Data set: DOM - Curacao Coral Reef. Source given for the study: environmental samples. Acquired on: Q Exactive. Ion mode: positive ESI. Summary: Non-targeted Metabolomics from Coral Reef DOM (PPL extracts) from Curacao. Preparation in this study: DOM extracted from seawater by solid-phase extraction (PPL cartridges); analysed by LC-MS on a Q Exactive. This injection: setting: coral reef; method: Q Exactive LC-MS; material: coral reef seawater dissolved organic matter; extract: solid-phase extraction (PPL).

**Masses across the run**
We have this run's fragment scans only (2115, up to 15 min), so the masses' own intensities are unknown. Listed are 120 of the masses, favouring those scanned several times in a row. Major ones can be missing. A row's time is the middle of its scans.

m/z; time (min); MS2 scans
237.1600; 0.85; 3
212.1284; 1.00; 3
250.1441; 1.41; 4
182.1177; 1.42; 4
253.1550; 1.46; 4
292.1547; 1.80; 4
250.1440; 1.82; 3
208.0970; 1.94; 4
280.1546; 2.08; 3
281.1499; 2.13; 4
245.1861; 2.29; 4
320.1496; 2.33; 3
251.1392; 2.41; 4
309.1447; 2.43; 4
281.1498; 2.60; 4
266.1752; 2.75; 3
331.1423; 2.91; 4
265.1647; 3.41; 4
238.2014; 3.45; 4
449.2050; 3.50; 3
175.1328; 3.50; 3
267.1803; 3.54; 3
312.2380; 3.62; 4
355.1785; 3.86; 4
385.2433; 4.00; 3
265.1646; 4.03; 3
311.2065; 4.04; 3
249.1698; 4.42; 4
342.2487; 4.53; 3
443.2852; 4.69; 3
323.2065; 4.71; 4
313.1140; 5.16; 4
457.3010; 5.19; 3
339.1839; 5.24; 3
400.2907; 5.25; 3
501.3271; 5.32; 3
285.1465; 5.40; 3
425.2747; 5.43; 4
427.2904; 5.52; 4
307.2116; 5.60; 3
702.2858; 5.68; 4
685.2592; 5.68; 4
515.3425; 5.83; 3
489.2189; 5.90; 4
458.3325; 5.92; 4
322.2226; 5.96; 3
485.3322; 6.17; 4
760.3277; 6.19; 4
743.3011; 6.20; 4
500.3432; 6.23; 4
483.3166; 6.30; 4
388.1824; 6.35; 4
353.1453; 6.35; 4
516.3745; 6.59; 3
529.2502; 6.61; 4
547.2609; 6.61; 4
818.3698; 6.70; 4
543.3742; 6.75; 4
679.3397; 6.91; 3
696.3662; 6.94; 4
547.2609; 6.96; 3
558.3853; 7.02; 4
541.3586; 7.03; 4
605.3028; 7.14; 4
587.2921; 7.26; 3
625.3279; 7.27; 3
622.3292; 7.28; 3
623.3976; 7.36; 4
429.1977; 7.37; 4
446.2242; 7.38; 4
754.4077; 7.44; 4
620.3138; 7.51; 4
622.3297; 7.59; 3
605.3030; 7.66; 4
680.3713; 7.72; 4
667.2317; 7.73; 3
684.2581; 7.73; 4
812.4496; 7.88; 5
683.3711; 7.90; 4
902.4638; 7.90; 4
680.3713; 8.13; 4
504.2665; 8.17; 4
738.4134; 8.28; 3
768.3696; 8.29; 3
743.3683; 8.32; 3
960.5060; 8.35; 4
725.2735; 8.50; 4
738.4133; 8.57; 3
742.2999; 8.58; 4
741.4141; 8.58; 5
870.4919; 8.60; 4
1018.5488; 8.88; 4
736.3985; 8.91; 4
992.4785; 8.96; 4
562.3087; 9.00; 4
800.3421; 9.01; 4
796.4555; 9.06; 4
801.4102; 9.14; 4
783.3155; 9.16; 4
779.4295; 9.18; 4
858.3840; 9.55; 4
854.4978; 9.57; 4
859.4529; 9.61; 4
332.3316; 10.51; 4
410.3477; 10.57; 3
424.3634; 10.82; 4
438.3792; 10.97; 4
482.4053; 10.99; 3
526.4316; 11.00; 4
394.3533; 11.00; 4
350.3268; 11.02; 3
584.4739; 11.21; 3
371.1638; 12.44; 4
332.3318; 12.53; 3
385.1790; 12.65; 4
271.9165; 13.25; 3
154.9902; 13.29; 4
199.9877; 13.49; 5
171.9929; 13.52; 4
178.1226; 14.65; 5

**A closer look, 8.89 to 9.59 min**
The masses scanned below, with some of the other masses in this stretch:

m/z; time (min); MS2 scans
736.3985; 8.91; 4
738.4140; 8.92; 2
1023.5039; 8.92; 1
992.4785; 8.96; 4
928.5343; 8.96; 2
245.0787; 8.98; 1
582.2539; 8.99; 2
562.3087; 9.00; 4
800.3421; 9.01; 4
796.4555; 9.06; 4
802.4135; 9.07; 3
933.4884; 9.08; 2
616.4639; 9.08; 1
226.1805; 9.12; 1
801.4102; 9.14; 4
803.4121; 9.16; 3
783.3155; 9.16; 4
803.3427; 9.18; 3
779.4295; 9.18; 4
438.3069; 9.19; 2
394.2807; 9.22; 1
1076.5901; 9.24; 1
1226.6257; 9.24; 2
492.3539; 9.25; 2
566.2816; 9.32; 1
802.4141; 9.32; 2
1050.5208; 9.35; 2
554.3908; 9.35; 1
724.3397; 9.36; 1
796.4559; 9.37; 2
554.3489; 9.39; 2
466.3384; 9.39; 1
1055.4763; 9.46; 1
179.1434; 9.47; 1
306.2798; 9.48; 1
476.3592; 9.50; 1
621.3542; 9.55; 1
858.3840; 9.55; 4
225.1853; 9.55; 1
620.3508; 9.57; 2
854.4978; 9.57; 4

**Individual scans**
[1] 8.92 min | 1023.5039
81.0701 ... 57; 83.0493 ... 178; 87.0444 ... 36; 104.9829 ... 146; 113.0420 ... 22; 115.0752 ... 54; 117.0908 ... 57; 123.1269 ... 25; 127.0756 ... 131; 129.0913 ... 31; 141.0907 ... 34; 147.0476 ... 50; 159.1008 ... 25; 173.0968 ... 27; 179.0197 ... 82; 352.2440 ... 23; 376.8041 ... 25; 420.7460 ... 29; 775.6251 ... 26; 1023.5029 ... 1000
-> Low-mass fragments fit 129.0913 C7H13O2+, 127.0756 C7H11O2+, 87.0444 C4H7O2+, 83.0493 C5H7O+, 81.0701 C6H9+.

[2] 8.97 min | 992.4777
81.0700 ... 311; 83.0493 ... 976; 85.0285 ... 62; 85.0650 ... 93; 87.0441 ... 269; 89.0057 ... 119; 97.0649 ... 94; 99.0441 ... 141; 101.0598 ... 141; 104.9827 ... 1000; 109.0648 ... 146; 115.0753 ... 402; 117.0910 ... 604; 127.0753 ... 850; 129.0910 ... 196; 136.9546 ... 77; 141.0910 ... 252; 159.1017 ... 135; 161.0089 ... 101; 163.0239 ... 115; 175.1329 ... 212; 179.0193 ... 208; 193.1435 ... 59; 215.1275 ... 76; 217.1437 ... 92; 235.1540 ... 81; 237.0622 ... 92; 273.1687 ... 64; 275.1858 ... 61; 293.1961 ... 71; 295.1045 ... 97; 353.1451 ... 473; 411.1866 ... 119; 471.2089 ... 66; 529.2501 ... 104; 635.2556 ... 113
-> Low-mass fragments fit 159.1017 C8H15O3+, 129.0910 C7H13O2+, 101.0598 C5H9O2+, 99.0441 C5H7O2+, 97.0649 C6H9O+, 87.0441 C4H7O2+, 85.0650 C5H9O+, 85.0285 C4H5O2+, 83.0493 C5H7O+, 81.0700 C6H9+.

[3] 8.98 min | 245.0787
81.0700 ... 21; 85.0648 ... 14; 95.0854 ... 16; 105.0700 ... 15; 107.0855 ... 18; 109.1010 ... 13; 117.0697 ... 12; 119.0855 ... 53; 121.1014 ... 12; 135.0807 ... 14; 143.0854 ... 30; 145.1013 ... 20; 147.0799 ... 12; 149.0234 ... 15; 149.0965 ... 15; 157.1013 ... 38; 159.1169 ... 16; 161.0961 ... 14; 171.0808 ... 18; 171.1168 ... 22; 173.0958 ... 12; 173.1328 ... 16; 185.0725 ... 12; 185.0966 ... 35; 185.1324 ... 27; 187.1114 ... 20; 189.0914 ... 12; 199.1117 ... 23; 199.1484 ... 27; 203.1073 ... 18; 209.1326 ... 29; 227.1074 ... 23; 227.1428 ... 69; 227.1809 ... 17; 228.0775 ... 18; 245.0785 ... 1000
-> Ion formula probably C12H14NaO4+. Estimated probability 0.85.
Assigned peaks:
81.0700 C6H9+ (loss of C6H5NaO4)
85.0648 C5H9O+ (loss of C7H5NaO3)
95.0854 C7H11+ (loss of C5H3NaO4)
105.0700 C8H9+ (loss of C4H5NaO4)
107.0855 C8H11+ (loss of C4H3NaO4)
109.1010 C8H13+ (loss of C4HNaO4)
117.0697 C9H9+ (loss of C3H5NaO4)
119.0855 C9H11+ (loss of C3H3NaO4)
121.1014 C9H13+ (loss of C3HNaO4)
135.0807 C9H11O+ (loss of C3H3NaO3)
143.0854 C11H11+ (loss of CH3NaO4)
147.0799 C10H11O+ (loss of C2H3NaO3)
149.0234 C8H5O3+ (loss of C4H9NaO)
149.0965 C10H13O+ (loss of C2HNaO3)
161.0961 C11H13O+ (loss of CHNaO3)
171.0808 C12H11O+
245.0785 C12H14NaO4+ (precursor)

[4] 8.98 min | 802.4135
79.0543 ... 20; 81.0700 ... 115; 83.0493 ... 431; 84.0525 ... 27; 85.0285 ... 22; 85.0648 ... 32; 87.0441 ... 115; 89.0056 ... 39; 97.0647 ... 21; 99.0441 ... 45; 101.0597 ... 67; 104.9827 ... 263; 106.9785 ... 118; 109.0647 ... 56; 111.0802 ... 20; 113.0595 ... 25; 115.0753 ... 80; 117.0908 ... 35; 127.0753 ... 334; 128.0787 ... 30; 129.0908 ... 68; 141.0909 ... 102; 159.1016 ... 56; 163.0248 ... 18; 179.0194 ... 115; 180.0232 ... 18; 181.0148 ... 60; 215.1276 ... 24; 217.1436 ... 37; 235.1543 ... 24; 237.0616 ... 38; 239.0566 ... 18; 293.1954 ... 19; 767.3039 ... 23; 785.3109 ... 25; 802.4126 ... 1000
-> Low-mass fragments fit 159.1016 C8H15O3+, 99.0441 C5H7O2+, 87.0441 C4H7O2+, 85.0648 C5H9O+, 85.0285 C4H5O2+, 83.0493 C5H7O+, 81.0700 C6H9+.

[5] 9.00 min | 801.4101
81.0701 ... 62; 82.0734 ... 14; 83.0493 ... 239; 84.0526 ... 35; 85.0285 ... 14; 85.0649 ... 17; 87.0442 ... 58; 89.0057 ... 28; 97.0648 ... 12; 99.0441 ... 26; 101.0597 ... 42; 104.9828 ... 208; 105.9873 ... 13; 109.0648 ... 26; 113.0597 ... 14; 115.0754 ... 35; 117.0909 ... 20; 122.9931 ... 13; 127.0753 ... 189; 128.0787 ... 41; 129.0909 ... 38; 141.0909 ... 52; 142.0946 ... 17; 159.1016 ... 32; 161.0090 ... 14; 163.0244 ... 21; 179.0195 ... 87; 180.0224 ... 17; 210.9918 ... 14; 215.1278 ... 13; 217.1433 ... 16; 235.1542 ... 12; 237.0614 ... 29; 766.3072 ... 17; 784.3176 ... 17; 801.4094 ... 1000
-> Low-mass fragments fit 159.1016 C8H15O3+, 115.0754 C6H11O2+, 109.0648 C7H9O+, 101.0597 C5H9O2+, 99.0441 C5H7O2+, 87.0442 C4H7O2+, 85.0649 C5H9O+, 85.0285 C4H5O2+, 83.0493 C5H7O+, 81.0701 C6H9+.

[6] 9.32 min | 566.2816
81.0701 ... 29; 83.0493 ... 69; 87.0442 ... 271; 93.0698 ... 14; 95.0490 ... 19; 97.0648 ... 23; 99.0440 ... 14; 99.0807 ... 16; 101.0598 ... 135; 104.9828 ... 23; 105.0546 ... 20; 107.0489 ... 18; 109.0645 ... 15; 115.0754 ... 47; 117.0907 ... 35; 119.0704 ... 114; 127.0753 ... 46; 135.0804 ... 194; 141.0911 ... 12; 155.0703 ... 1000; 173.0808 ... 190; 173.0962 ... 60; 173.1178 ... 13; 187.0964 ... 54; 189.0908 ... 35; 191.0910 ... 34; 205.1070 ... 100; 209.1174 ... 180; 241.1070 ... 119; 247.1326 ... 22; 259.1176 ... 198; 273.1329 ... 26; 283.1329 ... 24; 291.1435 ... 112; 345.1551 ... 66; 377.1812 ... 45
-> C25H44NO13+; most likely C25H40O13 as [M+NH4]+. No structure assigned. Estimated probability 0.96. Likely class: Carboxylic acids and derivatives.
Assigned peaks:
83.0493 C5H7O+
87.0442 C4H7O2+
101.0598 C5H9O2+
115.0754 C6H11O2+
119.0704 C5H11O3+
127.0753 C7H11O2+
135.0804 C9H11O+
155.0703 C8H11O3+
173.0808 C8H13O4+
173.0962 C12H13O+
187.0964 C9H15O4+
205.1070 C9H17O5+
209.1174 C12H17O3+
241.1070 C12H17O5+
259.1176 C12H19O6+
291.1435 C13H23O7+
345.1551 C16H25O8+
377.1812 C17H29O9+ (loss of C8H15NO4)
Candidates for C25H40O13 [M+NH4]+, with the chance of each:
COC(=O)CC(C)OC(=O)CC(C)OC(=O)CC(C)OC(=O)CC(C)OC(=O)CC(C)OC(=O)CC(C)O (in silico) (16%)
something else (84%)

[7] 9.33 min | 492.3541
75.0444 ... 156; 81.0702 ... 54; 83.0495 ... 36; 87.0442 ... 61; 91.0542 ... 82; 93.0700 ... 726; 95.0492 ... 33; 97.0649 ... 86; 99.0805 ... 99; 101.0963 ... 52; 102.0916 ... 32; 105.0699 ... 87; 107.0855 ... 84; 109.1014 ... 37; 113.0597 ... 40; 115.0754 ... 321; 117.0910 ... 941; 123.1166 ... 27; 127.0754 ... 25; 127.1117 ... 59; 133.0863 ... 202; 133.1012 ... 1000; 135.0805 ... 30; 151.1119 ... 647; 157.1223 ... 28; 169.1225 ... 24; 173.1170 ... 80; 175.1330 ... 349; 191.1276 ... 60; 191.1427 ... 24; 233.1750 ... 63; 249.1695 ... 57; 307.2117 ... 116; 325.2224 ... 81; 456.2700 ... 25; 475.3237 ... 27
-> C25H50NO8+; most likely C25H46O8 as [M+NH4]+. No structure assigned. Estimated probability 0.94.
Assigned peaks:
75.0444 C3H7O2+
81.0702 C6H9+
87.0442 C4H7O2+
91.0542 C7H7+
93.0700 C7H9+
97.0649 C6H9O+
99.0805 C6H11O+
101.0963 C6H13O+
105.0699 C8H9+
107.0855 C8H11+
115.0754 C6H11O2+
117.0910 C6H13O2+
127.1117 C8H15O+
133.0863 C6H13O3+
133.1012 C10H13+
151.1119 C10H15O+
173.1170 C9H17O3+
175.1330 C9H19O3+
191.1276 C9H19O4+
233.1750 C12H25O4+
249.1695 C12H25O5+
307.2117 C15H31O6+ (loss of C10H19NO2)
325.2224 C15H33O7+ (loss of C10H17NO)

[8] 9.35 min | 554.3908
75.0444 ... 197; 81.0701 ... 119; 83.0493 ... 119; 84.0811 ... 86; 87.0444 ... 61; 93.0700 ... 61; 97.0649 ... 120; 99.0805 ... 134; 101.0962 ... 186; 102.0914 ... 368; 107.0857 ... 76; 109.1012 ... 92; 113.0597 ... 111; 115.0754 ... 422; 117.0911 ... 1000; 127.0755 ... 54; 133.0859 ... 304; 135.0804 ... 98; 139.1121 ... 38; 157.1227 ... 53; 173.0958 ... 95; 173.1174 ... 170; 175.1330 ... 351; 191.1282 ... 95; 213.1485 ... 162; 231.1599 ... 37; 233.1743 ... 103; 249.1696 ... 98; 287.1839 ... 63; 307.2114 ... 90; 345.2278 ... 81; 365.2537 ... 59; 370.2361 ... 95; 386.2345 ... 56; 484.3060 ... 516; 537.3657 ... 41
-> Ion formula C27H56NO10+; adduct and structure open. Estimated probability 0.91.
Assigned peaks:
75.0444 C3H7O2+
81.0701 C6H9+
83.0493 C5H7O+
87.0444 C4H7O2+
93.0700 C7H9+
97.0649 C6H9O+
99.0805 C6H11O+
101.0962 C6H13O+
107.0857 C8H11+
109.1012 C8H13+
113.0597 C6H9O2+
115.0754 C6H11O2+
117.0911 C6H13O2+
127.0755 C7H11O2+
133.0859 C6H13O3+
135.0804 C9H11O+
157.1227 C9H17O2+
173.0958 C12H13O+
173.1174 C9H17O3+
175.1330 C9H19O3+
191.1282 C9H19O4+
213.1485 C12H21O3+
233.1743 C12H25O4+
249.1696 C12H25O5+
307.2114 C15H31O6+
365.2537 C18H37O7+ (loss of C9H19NO3)
537.3657 C27H53O10+ (loss of NH3)

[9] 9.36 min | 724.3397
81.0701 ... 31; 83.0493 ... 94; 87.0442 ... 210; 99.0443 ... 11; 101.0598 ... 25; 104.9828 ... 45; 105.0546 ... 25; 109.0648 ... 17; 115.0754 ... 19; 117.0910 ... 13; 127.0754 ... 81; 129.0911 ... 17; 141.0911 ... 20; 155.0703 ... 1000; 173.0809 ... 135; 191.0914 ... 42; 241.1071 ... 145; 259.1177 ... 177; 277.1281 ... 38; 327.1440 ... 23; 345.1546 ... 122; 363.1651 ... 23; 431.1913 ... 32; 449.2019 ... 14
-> C32H54NO17+; most likely C32H50O17 as [M+NH4]+. No structure assigned. Estimated probability 0.99. Likely class: Carboxylic acids and derivatives.
Assigned peaks:
83.0493 C5H7O+
87.0442 C4H7O2+
104.9828 C2HO5+
127.0754 C7H11O2+
155.0703 C8H11O3+
173.0809 C8H13O4+
191.0914 C8H15O5+
241.1071 C12H17O5+
259.1177 C12H19O6+
345.1546 C16H25O8+
Candidates for C32H50O17 [M+NH4]+, with the chance of each:
CC(O)CC(=O)OC(C)CC(=O)OC(C)CC(=O)OC(C)CC(=O)OC(C)CC(=O)OC(C)CC(=O)OC(C)CC(=O)OC(C)CC(=O)O (in silico) (24%)
something else (76%)

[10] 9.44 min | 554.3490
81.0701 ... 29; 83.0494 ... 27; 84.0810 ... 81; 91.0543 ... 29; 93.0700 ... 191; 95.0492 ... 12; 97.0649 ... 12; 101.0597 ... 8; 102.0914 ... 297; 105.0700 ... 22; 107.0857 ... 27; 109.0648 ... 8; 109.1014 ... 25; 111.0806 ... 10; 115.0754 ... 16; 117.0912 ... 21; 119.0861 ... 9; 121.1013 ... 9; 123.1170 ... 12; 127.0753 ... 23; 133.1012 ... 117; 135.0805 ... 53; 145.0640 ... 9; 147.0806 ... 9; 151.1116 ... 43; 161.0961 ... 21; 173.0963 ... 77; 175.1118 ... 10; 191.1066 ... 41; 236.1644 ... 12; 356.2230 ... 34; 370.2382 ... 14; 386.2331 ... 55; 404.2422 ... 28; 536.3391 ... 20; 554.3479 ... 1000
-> Ion formula C33H48NO6+; adduct and structure open. Estimated probability 0.92.
Assigned peaks:
81.0701 C6H9+
83.0494 C5H7O+
84.0810 C5H10N+
91.0543 C7H7+
93.0700 C7H9+
95.0492 C6H7O+
102.0914 C5H12NO+
105.0700 C8H9+
107.0857 C8H11+
109.1014 C8H13+
115.0754 C6H11O2+
117.0912 C6H13O2+
123.1170 C9H15+
127.0753 C7H11O2+
133.1012 C10H13+
135.0805 C9H11O+
151.1116 C10H15O+
161.0961 C11H13O+
173.0963 C12H13O+
191.1066 C12H15O2+
236.1644 C14H22NO2+
356.2230 C22H30NO3+ (loss of C11H18O3)
370.2382 C23H32NO3+ (loss of C10H16O3)
386.2331 C23H32NO4+ (loss of C10H16O2)
404.2422 C23H34NO5+ (loss of C10H14O)
536.3391 C33H46NO5+ (loss of H2O)
554.3479 C33H48NO6+ (precursor)

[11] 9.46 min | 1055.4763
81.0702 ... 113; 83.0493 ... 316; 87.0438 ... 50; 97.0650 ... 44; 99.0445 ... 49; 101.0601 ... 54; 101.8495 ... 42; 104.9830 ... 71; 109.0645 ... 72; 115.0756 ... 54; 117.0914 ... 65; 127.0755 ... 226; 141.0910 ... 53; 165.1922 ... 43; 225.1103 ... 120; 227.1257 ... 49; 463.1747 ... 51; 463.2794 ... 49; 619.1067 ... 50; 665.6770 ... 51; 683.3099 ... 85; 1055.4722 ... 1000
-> Low-mass fragments fit 127.0755 C7H11O2+, 117.0914 C6H13O2+, 115.0756 C6H11O2+, 101.0601 C5H9O2+, 99.0445 C5H7O2+, 97.0650 C6H9O+, 87.0438 C4H7O2+, 83.0493 C5H7O+, 81.0702 C6H9+.

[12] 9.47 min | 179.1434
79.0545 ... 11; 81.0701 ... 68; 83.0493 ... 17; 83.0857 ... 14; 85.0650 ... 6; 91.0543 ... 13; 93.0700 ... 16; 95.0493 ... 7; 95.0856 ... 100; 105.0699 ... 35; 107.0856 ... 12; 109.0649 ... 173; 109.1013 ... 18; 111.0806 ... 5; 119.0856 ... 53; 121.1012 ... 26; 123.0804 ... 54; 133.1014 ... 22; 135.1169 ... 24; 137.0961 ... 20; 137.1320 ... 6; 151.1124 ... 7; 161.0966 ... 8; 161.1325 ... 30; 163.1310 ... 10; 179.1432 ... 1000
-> Ion formula C12H19O+; adduct and structure open. Estimated probability 1.00.
Assigned peaks:
79.0545 C6H7+ (loss of C6H12O)
81.0701 C6H9+ (loss of C6H10O)
83.0493 C5H7O+ (loss of C7H12)
83.0857 C6H11+ (loss of C6H8O)
91.0543 C7H7+ (loss of C5H12O)
93.0700 C7H9+ (loss of C5H10O)
95.0856 C7H11+ (loss of C5H8O)
105.0699 C8H9+ (loss of C4H10O)
107.0856 C8H11+ (loss of C4H8O)
109.0649 C7H9O+ (loss of C5H10)
109.1013 C8H13+ (loss of C4H6O)
119.0856 C9H11+ (loss of C3H8O)
121.1012 C9H13+ (loss of C3H6O)
123.0804 C8H11O+ (loss of C4H8)
133.1014 C10H13+ (loss of C2H6O)
135.1169 C10H15+ (loss of C2H4O)
137.0961 C9H13O+ (loss of C3H6)
161.1325 C12H17+ (loss of H2O)
179.1432 C12H19O+ (precursor)

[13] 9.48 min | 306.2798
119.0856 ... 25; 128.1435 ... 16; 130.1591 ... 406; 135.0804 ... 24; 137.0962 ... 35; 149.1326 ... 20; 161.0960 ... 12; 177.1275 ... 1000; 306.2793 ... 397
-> C20H36NO+; most likely C20H35NO as [M+H]+. No structure assigned. Estimated probability 0.78. Likely class: Benzene and substituted derivatives.
Assigned peaks:
130.1591 C8H20N+ (loss of C12H16O)
177.1275 C12H17O+ (loss of C8H19N)
306.2793 C20H36NO+ (precursor)
Candidates for C20H35NO [M+H]+, with the chance of each:
2-tert-butyl-6-[(dibutylamino)methyl]-4-methylphenol, CCCCN(CCCC)Cc1cc(C)cc(C(C)(C)C)c1O (34%)
2-tert-butyl-4-[(dibutylamino)methyl]-6-methylphenol, CCCCN(CCCC)Cc1cc(C)c(O)c(C(C)(C)C)c1 (4%)
something else (62%)

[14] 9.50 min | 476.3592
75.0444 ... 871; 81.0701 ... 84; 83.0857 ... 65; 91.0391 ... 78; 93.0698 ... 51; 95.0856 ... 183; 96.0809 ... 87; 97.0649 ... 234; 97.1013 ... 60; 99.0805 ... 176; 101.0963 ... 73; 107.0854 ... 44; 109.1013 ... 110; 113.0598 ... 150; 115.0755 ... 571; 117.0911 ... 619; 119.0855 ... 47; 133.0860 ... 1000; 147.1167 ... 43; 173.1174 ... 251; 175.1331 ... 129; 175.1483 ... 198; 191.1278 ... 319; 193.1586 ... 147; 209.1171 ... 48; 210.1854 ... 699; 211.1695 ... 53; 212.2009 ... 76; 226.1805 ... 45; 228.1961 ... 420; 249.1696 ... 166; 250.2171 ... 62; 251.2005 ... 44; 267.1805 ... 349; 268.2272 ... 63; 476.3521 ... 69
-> Ion formula C25H50NO7+; adduct and structure open. Estimated probability 0.95.
Assigned peaks:
75.0444 C3H7O2+
81.0701 C6H9+
83.0857 C6H11+
91.0391 C3H7O3+
93.0698 C7H9+
95.0856 C7H11+
96.0809 C6H10N+
97.0649 C6H9O+
97.1013 C7H13+
99.0805 C6H11O+
101.0963 C6H13O+
107.0854 C8H11+
109.1013 C8H13+
113.0598 C6H9O2+
115.0755 C6H11O2+
117.0911 C6H13O2+
119.0855 C9H11+
147.1167 C11H15+
173.1174 C9H17O3+
175.1331 C9H19O3+
175.1483 C13H19+
191.1278 C9H19O4+
193.1586 C13H21O+
209.1171 C12H17O3+
210.1854 C13H24NO+
211.1695 C13H23O2+
212.2009 C13H26NO+
226.1805 C13H24NO2+
228.1961 C13H26NO2+
249.1696 C12H25O5+
250.2171 C16H28NO+
251.2005 C16H27O2+
267.1805 C12H27O6+
268.2272 C16H30NO2+

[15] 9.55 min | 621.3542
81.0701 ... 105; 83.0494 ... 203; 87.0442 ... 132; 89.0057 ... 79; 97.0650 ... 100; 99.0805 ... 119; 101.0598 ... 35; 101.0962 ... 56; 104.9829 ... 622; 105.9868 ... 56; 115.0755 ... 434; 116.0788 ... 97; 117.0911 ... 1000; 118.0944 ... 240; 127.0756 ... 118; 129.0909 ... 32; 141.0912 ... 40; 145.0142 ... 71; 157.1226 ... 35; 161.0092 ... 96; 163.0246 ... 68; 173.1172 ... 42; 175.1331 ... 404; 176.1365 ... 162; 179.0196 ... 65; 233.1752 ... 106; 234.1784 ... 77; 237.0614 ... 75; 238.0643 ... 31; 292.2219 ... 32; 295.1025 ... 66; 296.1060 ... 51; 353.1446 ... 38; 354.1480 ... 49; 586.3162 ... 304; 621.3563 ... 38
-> Precursor loses H2O + NH3 to 586.3162. Low-mass fragments fit 127.0756 C7H11O2+, 117.0911 C6H13O2+, 115.0755 C6H11O2+, 101.0962 C6H13O+, 99.0805 C6H11O+, 97.0650 C6H9O+, 87.0442 C4H7O2+, 83.0494 C5H7O+, 81.0701 C6H9+.

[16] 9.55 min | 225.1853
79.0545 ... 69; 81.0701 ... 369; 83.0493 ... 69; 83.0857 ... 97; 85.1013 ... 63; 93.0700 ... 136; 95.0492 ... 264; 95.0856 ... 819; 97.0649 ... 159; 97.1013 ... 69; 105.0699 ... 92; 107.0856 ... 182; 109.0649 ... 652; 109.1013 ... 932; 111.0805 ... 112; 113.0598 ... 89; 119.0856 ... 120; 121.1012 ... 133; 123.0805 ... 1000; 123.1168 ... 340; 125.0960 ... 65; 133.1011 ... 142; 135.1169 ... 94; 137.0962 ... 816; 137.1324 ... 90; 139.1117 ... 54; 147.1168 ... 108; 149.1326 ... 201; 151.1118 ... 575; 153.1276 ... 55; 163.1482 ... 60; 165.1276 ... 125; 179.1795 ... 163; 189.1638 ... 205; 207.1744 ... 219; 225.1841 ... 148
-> Ion formula C14H25O2+; adduct and structure open. Estimated probability 1.00.
Assigned peaks:
79.0545 C6H7+ (loss of C8H18O2)
81.0701 C6H9+ (loss of C8H16O2)
83.0493 C5H7O+ (loss of C9H18O)
83.0857 C6H11+ (loss of C8H14O2)
85.1013 C6H13+ (loss of C8H12O2)
93.0700 C7H9+ (loss of C7H16O2)
95.0492 C6H7O+ (loss of C8H18O)
95.0856 C7H11+ (loss of C7H14O2)
97.0649 C6H9O+ (loss of C8H16O)
97.1013 C7H13+ (loss of C7H12O2)
105.0699 C8H9+
107.0856 C8H11+ (loss of C6H14O2)
109.0649 C7H9O+ (loss of C7H16O)
109.1013 C8H13+ (loss of C6H12O2)
111.0805 C7H11O+ (loss of C7H14O)
113.0598 C6H9O2+ (loss of C8H16)
119.0856 C9H11+
121.1012 C9H13+ (loss of C5H12O2)
123.0805 C8H11O+ (loss of C6H14O)
123.1168 C9H15+ (loss of C5H10O2)
125.0960 C8H13O+ (loss of C6H12O)
135.1169 C10H15+ (loss of C4H10O2)
137.0962 C9H13O+ (loss of C5H12O)
137.1324 C10H17+ (loss of C4H8O2)
139.1117 C9H15O+ (loss of C5H10O)
147.1168 C11H15+
149.1326 C11H17+ (loss of C3H8O2)
151.1118 C10H15O+ (loss of C4H10O)
153.1276 C10H17O+ (loss of C4H8O)
163.1482 C12H19+ (loss of C2H6O2)
165.1276 C11H17O+ (loss of C3H8O)
179.1795 C13H23+ (loss of CH2O2)
189.1638 C14H21+ (loss of 2 H2O)
207.1744 C14H23O+ (loss of H2O)
225.1841 C14H25O2+ (precursor)

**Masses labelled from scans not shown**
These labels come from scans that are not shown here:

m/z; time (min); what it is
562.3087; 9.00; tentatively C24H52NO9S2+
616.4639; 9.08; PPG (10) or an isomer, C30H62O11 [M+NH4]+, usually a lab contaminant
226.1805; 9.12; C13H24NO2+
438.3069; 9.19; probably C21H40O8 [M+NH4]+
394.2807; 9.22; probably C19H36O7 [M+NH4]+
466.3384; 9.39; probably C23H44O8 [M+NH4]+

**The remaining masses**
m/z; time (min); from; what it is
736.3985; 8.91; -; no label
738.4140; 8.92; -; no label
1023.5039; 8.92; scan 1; no label
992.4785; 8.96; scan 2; no label
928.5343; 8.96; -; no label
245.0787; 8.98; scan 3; tentatively C12H14NaO4+
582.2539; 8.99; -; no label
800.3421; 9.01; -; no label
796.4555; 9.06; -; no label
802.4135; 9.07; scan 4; no label
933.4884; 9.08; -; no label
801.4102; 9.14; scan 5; no label
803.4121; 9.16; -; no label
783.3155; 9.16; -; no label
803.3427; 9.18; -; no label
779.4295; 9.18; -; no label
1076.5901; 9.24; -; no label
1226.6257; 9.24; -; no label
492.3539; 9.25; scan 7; probably C25H46O8 [M+NH4]+
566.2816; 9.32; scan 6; probably C25H40O13 [M+NH4]+
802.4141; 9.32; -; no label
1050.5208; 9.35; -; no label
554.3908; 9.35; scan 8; C27H56NO10+
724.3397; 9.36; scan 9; probably C32H50O17 [M+NH4]+
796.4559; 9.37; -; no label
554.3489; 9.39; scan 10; C33H48NO6+
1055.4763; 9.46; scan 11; no label
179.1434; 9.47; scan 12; C12H19O+
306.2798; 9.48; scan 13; probably C20H35NO [M+H]+
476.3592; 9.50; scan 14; C25H50NO7+
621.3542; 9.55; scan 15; no label
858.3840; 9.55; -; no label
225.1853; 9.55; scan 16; C14H25O2+
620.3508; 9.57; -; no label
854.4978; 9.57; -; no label